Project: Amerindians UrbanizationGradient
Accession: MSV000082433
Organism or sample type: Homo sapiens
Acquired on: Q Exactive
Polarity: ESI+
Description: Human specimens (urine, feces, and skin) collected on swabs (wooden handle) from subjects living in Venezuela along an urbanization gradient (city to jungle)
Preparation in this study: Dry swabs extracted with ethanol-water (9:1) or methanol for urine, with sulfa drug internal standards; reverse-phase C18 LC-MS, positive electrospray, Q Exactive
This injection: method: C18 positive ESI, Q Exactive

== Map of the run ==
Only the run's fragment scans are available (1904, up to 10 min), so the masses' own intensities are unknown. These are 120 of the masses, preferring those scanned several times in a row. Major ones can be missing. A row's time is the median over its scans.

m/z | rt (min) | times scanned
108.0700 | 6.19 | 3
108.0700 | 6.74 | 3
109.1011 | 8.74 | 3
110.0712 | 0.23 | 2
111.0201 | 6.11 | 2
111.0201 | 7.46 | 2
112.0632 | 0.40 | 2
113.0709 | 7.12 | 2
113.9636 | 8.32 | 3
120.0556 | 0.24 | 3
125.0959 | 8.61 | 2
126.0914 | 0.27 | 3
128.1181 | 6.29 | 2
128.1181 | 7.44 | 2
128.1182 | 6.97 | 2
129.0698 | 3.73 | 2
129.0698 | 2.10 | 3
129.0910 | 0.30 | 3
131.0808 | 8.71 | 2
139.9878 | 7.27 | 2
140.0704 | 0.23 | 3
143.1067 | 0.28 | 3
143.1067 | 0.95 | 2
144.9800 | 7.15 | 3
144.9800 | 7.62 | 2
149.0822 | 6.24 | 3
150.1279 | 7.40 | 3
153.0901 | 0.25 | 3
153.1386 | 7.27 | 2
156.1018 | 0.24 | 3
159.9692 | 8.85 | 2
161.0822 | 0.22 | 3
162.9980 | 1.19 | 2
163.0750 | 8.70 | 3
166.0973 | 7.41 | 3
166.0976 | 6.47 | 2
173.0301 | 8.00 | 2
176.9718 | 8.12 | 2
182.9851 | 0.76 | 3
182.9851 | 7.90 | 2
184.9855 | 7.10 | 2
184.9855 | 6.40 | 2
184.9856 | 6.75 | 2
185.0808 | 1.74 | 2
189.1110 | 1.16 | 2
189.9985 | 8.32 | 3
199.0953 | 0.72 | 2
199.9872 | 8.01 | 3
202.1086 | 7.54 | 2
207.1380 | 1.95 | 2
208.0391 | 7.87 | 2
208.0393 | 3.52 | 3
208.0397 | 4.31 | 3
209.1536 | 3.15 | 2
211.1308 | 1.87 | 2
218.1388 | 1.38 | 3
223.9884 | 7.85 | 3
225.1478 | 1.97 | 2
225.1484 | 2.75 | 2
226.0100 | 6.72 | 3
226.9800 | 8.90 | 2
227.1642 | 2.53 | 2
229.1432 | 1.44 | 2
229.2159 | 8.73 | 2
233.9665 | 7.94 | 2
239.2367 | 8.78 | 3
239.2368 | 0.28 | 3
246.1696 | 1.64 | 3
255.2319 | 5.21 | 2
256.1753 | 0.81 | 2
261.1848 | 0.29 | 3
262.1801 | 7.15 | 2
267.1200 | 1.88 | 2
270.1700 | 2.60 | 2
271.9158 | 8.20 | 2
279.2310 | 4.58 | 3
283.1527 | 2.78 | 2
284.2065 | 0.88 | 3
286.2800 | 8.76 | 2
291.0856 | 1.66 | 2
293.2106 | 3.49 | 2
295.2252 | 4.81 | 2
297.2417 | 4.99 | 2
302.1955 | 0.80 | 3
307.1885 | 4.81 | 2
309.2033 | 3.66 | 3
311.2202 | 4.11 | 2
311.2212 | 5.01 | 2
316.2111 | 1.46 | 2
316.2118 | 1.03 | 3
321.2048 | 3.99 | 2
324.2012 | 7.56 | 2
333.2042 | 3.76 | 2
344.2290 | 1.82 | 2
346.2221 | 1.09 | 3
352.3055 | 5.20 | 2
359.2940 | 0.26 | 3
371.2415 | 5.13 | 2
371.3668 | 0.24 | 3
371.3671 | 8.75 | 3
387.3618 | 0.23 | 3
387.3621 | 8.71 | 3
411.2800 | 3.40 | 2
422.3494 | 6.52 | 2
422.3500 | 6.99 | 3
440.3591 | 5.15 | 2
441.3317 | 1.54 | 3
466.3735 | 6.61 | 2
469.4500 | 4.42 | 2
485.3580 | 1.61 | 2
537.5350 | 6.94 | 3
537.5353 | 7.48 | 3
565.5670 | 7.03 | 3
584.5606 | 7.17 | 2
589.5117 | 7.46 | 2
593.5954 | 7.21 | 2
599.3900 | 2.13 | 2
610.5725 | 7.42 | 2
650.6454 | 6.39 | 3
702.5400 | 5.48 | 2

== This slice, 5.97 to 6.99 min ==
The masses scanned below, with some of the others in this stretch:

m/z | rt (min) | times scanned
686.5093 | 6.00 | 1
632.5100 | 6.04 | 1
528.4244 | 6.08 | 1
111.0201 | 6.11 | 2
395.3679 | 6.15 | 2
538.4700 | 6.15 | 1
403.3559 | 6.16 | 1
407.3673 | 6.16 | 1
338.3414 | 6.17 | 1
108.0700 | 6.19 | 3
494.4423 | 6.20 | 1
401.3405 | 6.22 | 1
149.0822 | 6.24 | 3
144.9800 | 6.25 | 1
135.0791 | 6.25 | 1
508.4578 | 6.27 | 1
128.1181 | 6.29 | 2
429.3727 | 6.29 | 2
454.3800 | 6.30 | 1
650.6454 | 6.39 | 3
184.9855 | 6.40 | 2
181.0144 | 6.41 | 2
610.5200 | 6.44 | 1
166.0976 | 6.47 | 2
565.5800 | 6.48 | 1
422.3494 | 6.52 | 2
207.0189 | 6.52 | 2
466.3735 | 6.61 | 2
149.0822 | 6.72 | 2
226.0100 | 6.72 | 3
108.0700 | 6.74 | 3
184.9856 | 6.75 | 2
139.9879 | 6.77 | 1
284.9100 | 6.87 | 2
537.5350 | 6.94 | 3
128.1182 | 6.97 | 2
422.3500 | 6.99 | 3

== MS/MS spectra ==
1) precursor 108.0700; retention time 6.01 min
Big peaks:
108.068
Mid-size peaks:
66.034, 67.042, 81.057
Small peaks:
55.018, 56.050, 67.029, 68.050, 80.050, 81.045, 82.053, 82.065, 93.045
Low-mass fragments fit 93.045 C5H5N2+, 81.045 C4H5N2+, 80.050 C5H6N+, 68.050 C4H6N+, 67.029 C3H3N2+, 66.034 C4H4N+. No formula scored well. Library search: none.

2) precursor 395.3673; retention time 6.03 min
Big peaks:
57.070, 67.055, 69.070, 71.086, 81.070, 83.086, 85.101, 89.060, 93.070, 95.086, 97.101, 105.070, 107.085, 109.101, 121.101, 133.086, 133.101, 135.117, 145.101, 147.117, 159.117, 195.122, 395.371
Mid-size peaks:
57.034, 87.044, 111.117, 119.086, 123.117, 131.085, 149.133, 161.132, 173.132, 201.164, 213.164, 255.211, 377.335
Low-mass fragments fit 173.132 C13H17+, 161.132 C12H17+, 159.117 C12H15+, 149.133 C11H17+, 147.117 C11H15+, 145.101 C11H13+, 135.117 C10H15+, 133.101 C10H13+, 131.085 C10H11+, 123.117 C9H15+, 119.086 C9H11+, 111.117 C8H15+, 109.101 C8H13+, 107.085 C8H11+, 105.070 C8H9+, 97.101 C7H13+, 95.086 C7H11+, 93.070 C7H9+, 89.060 C4H9O2+, 87.044 C4H7O2+, 85.101 C6H13+, 83.086 C6H11+, 81.070 C6H9+, 71.086 C5H11+, 69.070 C5H9+, 67.055 C5H7+, 57.070 C4H9+, 57.034 C3H5O+. No formula scored well. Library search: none.

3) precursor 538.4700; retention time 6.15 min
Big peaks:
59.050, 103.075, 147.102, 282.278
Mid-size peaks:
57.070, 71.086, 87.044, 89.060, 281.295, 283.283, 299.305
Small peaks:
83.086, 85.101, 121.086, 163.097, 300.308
Best ion formula, uncertain: C29H64NO7+. A better scan would help confirm this.
Peaks:
m/z 57.070 C4H9+
m/z 59.050 C3H7O+
m/z 71.086 C5H11+
m/z 83.086 C6H11+
m/z 85.101 C6H13+
m/z 87.044 C4H7O2+
m/z 103.075 C5H11O2+
m/z 147.102 C7H15O3+
m/z 163.097 C7H15O4+
m/z 282.278 C18H36NO+

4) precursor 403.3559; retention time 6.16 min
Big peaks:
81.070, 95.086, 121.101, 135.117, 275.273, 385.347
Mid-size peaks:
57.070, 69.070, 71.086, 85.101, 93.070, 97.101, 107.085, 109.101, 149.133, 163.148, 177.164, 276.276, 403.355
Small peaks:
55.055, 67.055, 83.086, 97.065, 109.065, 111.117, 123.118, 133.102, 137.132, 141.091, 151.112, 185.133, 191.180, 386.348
Composition C27H47O2+; not identified further.
Peaks:
m/z 55.055 C4H7+
m/z 57.070 C4H9+
m/z 67.055 C5H7+
m/z 69.070 C5H9+
m/z 71.086 C5H11+
m/z 81.070 C6H9+
m/z 83.086 C6H11+
m/z 85.101 C6H13+
m/z 93.070 C7H9+
m/z 95.086 C7H11+
m/z 97.065 C6H9O+
m/z 97.101 C7H13+
m/z 107.085 C8H11+
m/z 109.065 C7H9O+
m/z 109.101 C8H13+
m/z 111.117 C8H15+
m/z 123.118 C9H15+
m/z 133.102 C10H13+
m/z 135.117 C10H15+
m/z 137.132 C10H17+
m/z 141.091 C8H13O2+
m/z 149.133 C11H17+
m/z 151.112 C10H15O+
m/z 163.148 C12H19+
m/z 177.164 C13H21+
m/z 185.133 C14H17+
m/z 191.180 C14H23+
m/z 275.273 C20H35+
m/z 385.347 C27H45O+ (loss of H2O)
m/z 403.355 precursor

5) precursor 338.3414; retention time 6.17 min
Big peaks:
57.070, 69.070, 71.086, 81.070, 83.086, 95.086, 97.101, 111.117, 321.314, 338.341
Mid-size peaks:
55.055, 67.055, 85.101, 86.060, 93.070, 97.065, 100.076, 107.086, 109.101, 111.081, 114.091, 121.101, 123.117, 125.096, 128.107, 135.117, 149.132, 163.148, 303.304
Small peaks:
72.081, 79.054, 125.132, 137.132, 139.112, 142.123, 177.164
Ion C22H44NO+, likely [M+H]+ of C22H43NO; structure open.
Peaks:
m/z 55.055 C4H7+
m/z 57.070 C4H9+
m/z 67.055 C5H7+
m/z 69.070 C5H9+
m/z 71.086 C5H11+
m/z 72.081 C4H10N+
m/z 79.054 C6H7+
m/z 81.070 C6H9+
m/z 83.086 C6H11+
m/z 85.101 C6H13+
m/z 86.060 C4H8NO+
m/z 93.070 C7H9+
m/z 95.086 C7H11+
m/z 97.065 C6H9O+
m/z 97.101 C7H13+
m/z 100.076 C5H10NO+
m/z 107.086 C8H11+
m/z 109.101 C8H13+
m/z 111.081 C7H11O+
m/z 111.117 C8H15+
m/z 114.091 C6H12NO+
m/z 123.117 C9H15+
m/z 125.096 C8H13O+
m/z 125.132 C9H17+
m/z 128.107 C7H14NO+
m/z 135.117 C10H15+
m/z 137.132 C10H17+
m/z 139.112 C9H15O+
m/z 142.123 C8H16NO+
m/z 149.132 C11H17+
m/z 163.148 C12H19+
m/z 177.164 C13H21+
m/z 303.304 C22H39+ (loss of H2O + NH3)
m/z 321.314 C22H41O+ (loss of NH3)
m/z 338.341 precursor

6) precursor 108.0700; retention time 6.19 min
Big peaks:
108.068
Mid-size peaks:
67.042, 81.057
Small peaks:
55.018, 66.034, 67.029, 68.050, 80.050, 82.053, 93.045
Low-mass fragments fit 93.045 C5H5N2+, 80.050 C5H6N+, 68.050 C4H6N+, 67.029 C3H3N2+, 66.034 C4H4N+. No formula scored well. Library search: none.

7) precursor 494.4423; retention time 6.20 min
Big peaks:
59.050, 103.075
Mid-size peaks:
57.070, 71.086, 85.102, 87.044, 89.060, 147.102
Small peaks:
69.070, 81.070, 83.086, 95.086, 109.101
Ion C27H60NO6+, likely [M+NH4]+ of C27H56O6; structure open.
Peaks:
m/z 57.070 C4H9+
m/z 59.050 C3H7O+
m/z 69.070 C5H9+
m/z 71.086 C5H11+
m/z 81.070 C6H9+
m/z 83.086 C6H11+
m/z 85.102 C6H13+
m/z 87.044 C4H7O2+
m/z 95.086 C7H11+
m/z 103.075 C5H11O2+
m/z 109.101 C8H13+
m/z 147.102 C7H15O3+
Candidates for C27H56O6 [M+NH4]+, with the chance of each:
0.35 CCCCCCCCCCCCCCCCOCCOCCOCCOCCOCCOC
0.03 CCCCCCCCCCCCCCCCOCC(COCCOCCOCCOC)OC (in silico)
0.62 none of these

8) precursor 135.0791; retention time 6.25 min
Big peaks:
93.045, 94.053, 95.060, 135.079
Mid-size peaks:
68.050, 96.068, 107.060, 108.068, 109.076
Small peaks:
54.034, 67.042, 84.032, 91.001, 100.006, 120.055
Losses from the precursor: HCN to 108.068. Low-mass fragments fit 95.060 C5H7N2+, 68.050 C4H6N+. No formula scored well. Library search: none.

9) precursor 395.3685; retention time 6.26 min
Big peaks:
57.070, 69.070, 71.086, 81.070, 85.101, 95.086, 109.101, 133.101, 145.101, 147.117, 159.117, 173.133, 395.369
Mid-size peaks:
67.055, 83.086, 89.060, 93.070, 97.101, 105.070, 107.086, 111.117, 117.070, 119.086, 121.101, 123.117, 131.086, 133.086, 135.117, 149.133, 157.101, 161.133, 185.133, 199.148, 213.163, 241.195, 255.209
Ion C29H47+, likely [M+H-2H2O]+ of C29H50O2; structure open.
Peaks:
m/z 57.070 C4H9+
m/z 67.055 C5H7+
m/z 69.070 C5H9+
m/z 71.086 C5H11+
m/z 81.070 C6H9+
m/z 83.086 C6H11+
m/z 85.101 C6H13+
m/z 93.070 C7H9+
m/z 95.086 C7H11+
m/z 97.101 C7H13+
m/z 105.070 C8H9+
m/z 107.086 C8H11+
m/z 109.101 C8H13+
m/z 111.117 C8H15+
m/z 117.070 C9H9+
m/z 119.086 C9H11+
m/z 123.117 C9H15+
m/z 131.086 C10H11+
m/z 133.101 C10H13+
m/z 135.117 C10H15+
m/z 145.101 C11H13+
m/z 147.117 C11H15+
m/z 149.133 C11H17+
m/z 157.101 C12H13+
m/z 159.117 C12H15+
m/z 161.133 C12H17+
m/z 173.133 C13H17+
m/z 185.133 C14H17+
m/z 199.148 C15H19+
m/z 213.163 C16H21+
m/z 241.195 C18H25+
m/z 395.369 precursor

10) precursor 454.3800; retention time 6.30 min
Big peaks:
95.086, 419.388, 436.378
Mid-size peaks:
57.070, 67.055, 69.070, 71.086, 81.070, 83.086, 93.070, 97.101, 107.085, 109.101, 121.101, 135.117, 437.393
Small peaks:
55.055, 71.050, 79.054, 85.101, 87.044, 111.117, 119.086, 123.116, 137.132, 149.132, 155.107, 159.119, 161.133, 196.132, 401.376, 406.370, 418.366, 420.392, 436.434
Low-mass fragments fit 137.132 C10H17+, 135.117 C10H15+, 123.116 C9H15+, 119.086 C9H11+, 109.101 C8H13+, 107.085 C8H11+, 97.101 C7H13+, 95.086 C7H11+, 93.070 C7H9+, 85.101 C6H13+, 83.086 C6H11+, 81.070 C6H9+, 79.054 C6H7+, 71.086 C5H11+, 69.070 C5H9+, 67.055 C5H7+, 57.070 C4H9+, 55.055 C4H7+. No formula scored well. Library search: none.

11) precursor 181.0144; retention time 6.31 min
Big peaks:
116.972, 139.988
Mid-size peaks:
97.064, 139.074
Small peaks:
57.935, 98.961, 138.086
Reads as nickel adduct ion (NiC6H9N3+).

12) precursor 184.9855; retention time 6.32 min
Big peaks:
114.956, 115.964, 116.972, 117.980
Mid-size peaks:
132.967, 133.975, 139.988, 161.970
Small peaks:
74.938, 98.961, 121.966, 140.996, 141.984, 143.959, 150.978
Reads as inorganic or metal-containing ion.

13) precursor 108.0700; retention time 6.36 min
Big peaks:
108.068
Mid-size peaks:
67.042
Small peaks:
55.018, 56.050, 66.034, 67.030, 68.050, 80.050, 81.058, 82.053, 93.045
Low-mass fragments fit 93.045 C5H5N2+, 80.050 C5H6N+, 68.050 C4H6N+, 67.030 C3H3N2+, 66.034 C4H4N+. No formula scored well. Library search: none.

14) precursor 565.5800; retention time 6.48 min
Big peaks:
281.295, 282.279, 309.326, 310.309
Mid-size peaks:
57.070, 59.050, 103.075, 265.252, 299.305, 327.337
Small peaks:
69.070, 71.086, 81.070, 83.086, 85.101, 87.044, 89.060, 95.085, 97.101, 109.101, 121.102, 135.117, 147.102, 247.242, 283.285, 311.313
Low-mass fragments fit 135.117 C10H15+, 109.101 C8H13+, 97.101 C7H13+, 95.085 C7H11+, 89.060 C4H9O2+, 85.101 C6H13+, 83.086 C6H11+, 81.070 C6H9+, 71.086 C5H11+, 69.070 C5H9+, 59.050 C3H7O+, 57.070 C4H9+. No formula scored well. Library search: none.

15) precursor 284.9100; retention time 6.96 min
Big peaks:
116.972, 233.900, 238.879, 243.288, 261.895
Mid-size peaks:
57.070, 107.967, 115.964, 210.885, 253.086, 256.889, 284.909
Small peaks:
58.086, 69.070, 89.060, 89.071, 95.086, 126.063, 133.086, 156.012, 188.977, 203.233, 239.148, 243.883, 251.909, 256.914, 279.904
Reads as inorganic or metal-containing ion.

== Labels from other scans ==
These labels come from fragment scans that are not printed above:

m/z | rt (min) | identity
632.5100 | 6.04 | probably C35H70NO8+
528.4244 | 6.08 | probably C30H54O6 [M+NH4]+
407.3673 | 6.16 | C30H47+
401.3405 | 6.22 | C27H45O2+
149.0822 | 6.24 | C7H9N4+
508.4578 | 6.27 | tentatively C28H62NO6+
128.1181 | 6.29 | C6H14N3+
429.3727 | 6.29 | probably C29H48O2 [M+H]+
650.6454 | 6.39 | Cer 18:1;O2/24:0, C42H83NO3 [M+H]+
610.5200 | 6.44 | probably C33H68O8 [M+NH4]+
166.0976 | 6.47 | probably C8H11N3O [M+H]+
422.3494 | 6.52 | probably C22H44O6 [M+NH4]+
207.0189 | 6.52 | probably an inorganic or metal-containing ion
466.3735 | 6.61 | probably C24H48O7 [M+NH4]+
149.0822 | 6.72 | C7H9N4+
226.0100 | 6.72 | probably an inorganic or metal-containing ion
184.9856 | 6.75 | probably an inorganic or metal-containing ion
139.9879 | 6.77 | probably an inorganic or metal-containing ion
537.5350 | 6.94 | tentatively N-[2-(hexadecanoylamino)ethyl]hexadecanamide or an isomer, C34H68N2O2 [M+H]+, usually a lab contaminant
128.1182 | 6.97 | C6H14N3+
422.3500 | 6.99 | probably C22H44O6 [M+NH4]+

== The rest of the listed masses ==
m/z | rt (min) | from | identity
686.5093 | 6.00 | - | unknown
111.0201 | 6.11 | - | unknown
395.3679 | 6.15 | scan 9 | probably C29H50O2 [M+H-2H2O]+
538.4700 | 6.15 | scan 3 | tentatively C29H64NO7+
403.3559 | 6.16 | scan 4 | C27H47O2+
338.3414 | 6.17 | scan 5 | probably C22H43NO [M+H]+
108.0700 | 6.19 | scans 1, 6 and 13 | unknown
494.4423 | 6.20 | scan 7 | probably C27H56O6 [M+NH4]+
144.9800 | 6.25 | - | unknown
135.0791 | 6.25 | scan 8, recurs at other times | unknown (perhaps background, or a peak's tail)
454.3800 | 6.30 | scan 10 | unknown
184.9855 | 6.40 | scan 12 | probably an inorganic or metal-containing ion
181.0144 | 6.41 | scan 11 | probably a nickel adduct ion
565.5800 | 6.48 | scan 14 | unknown
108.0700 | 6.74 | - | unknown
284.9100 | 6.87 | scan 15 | probably an inorganic or metal-containing ion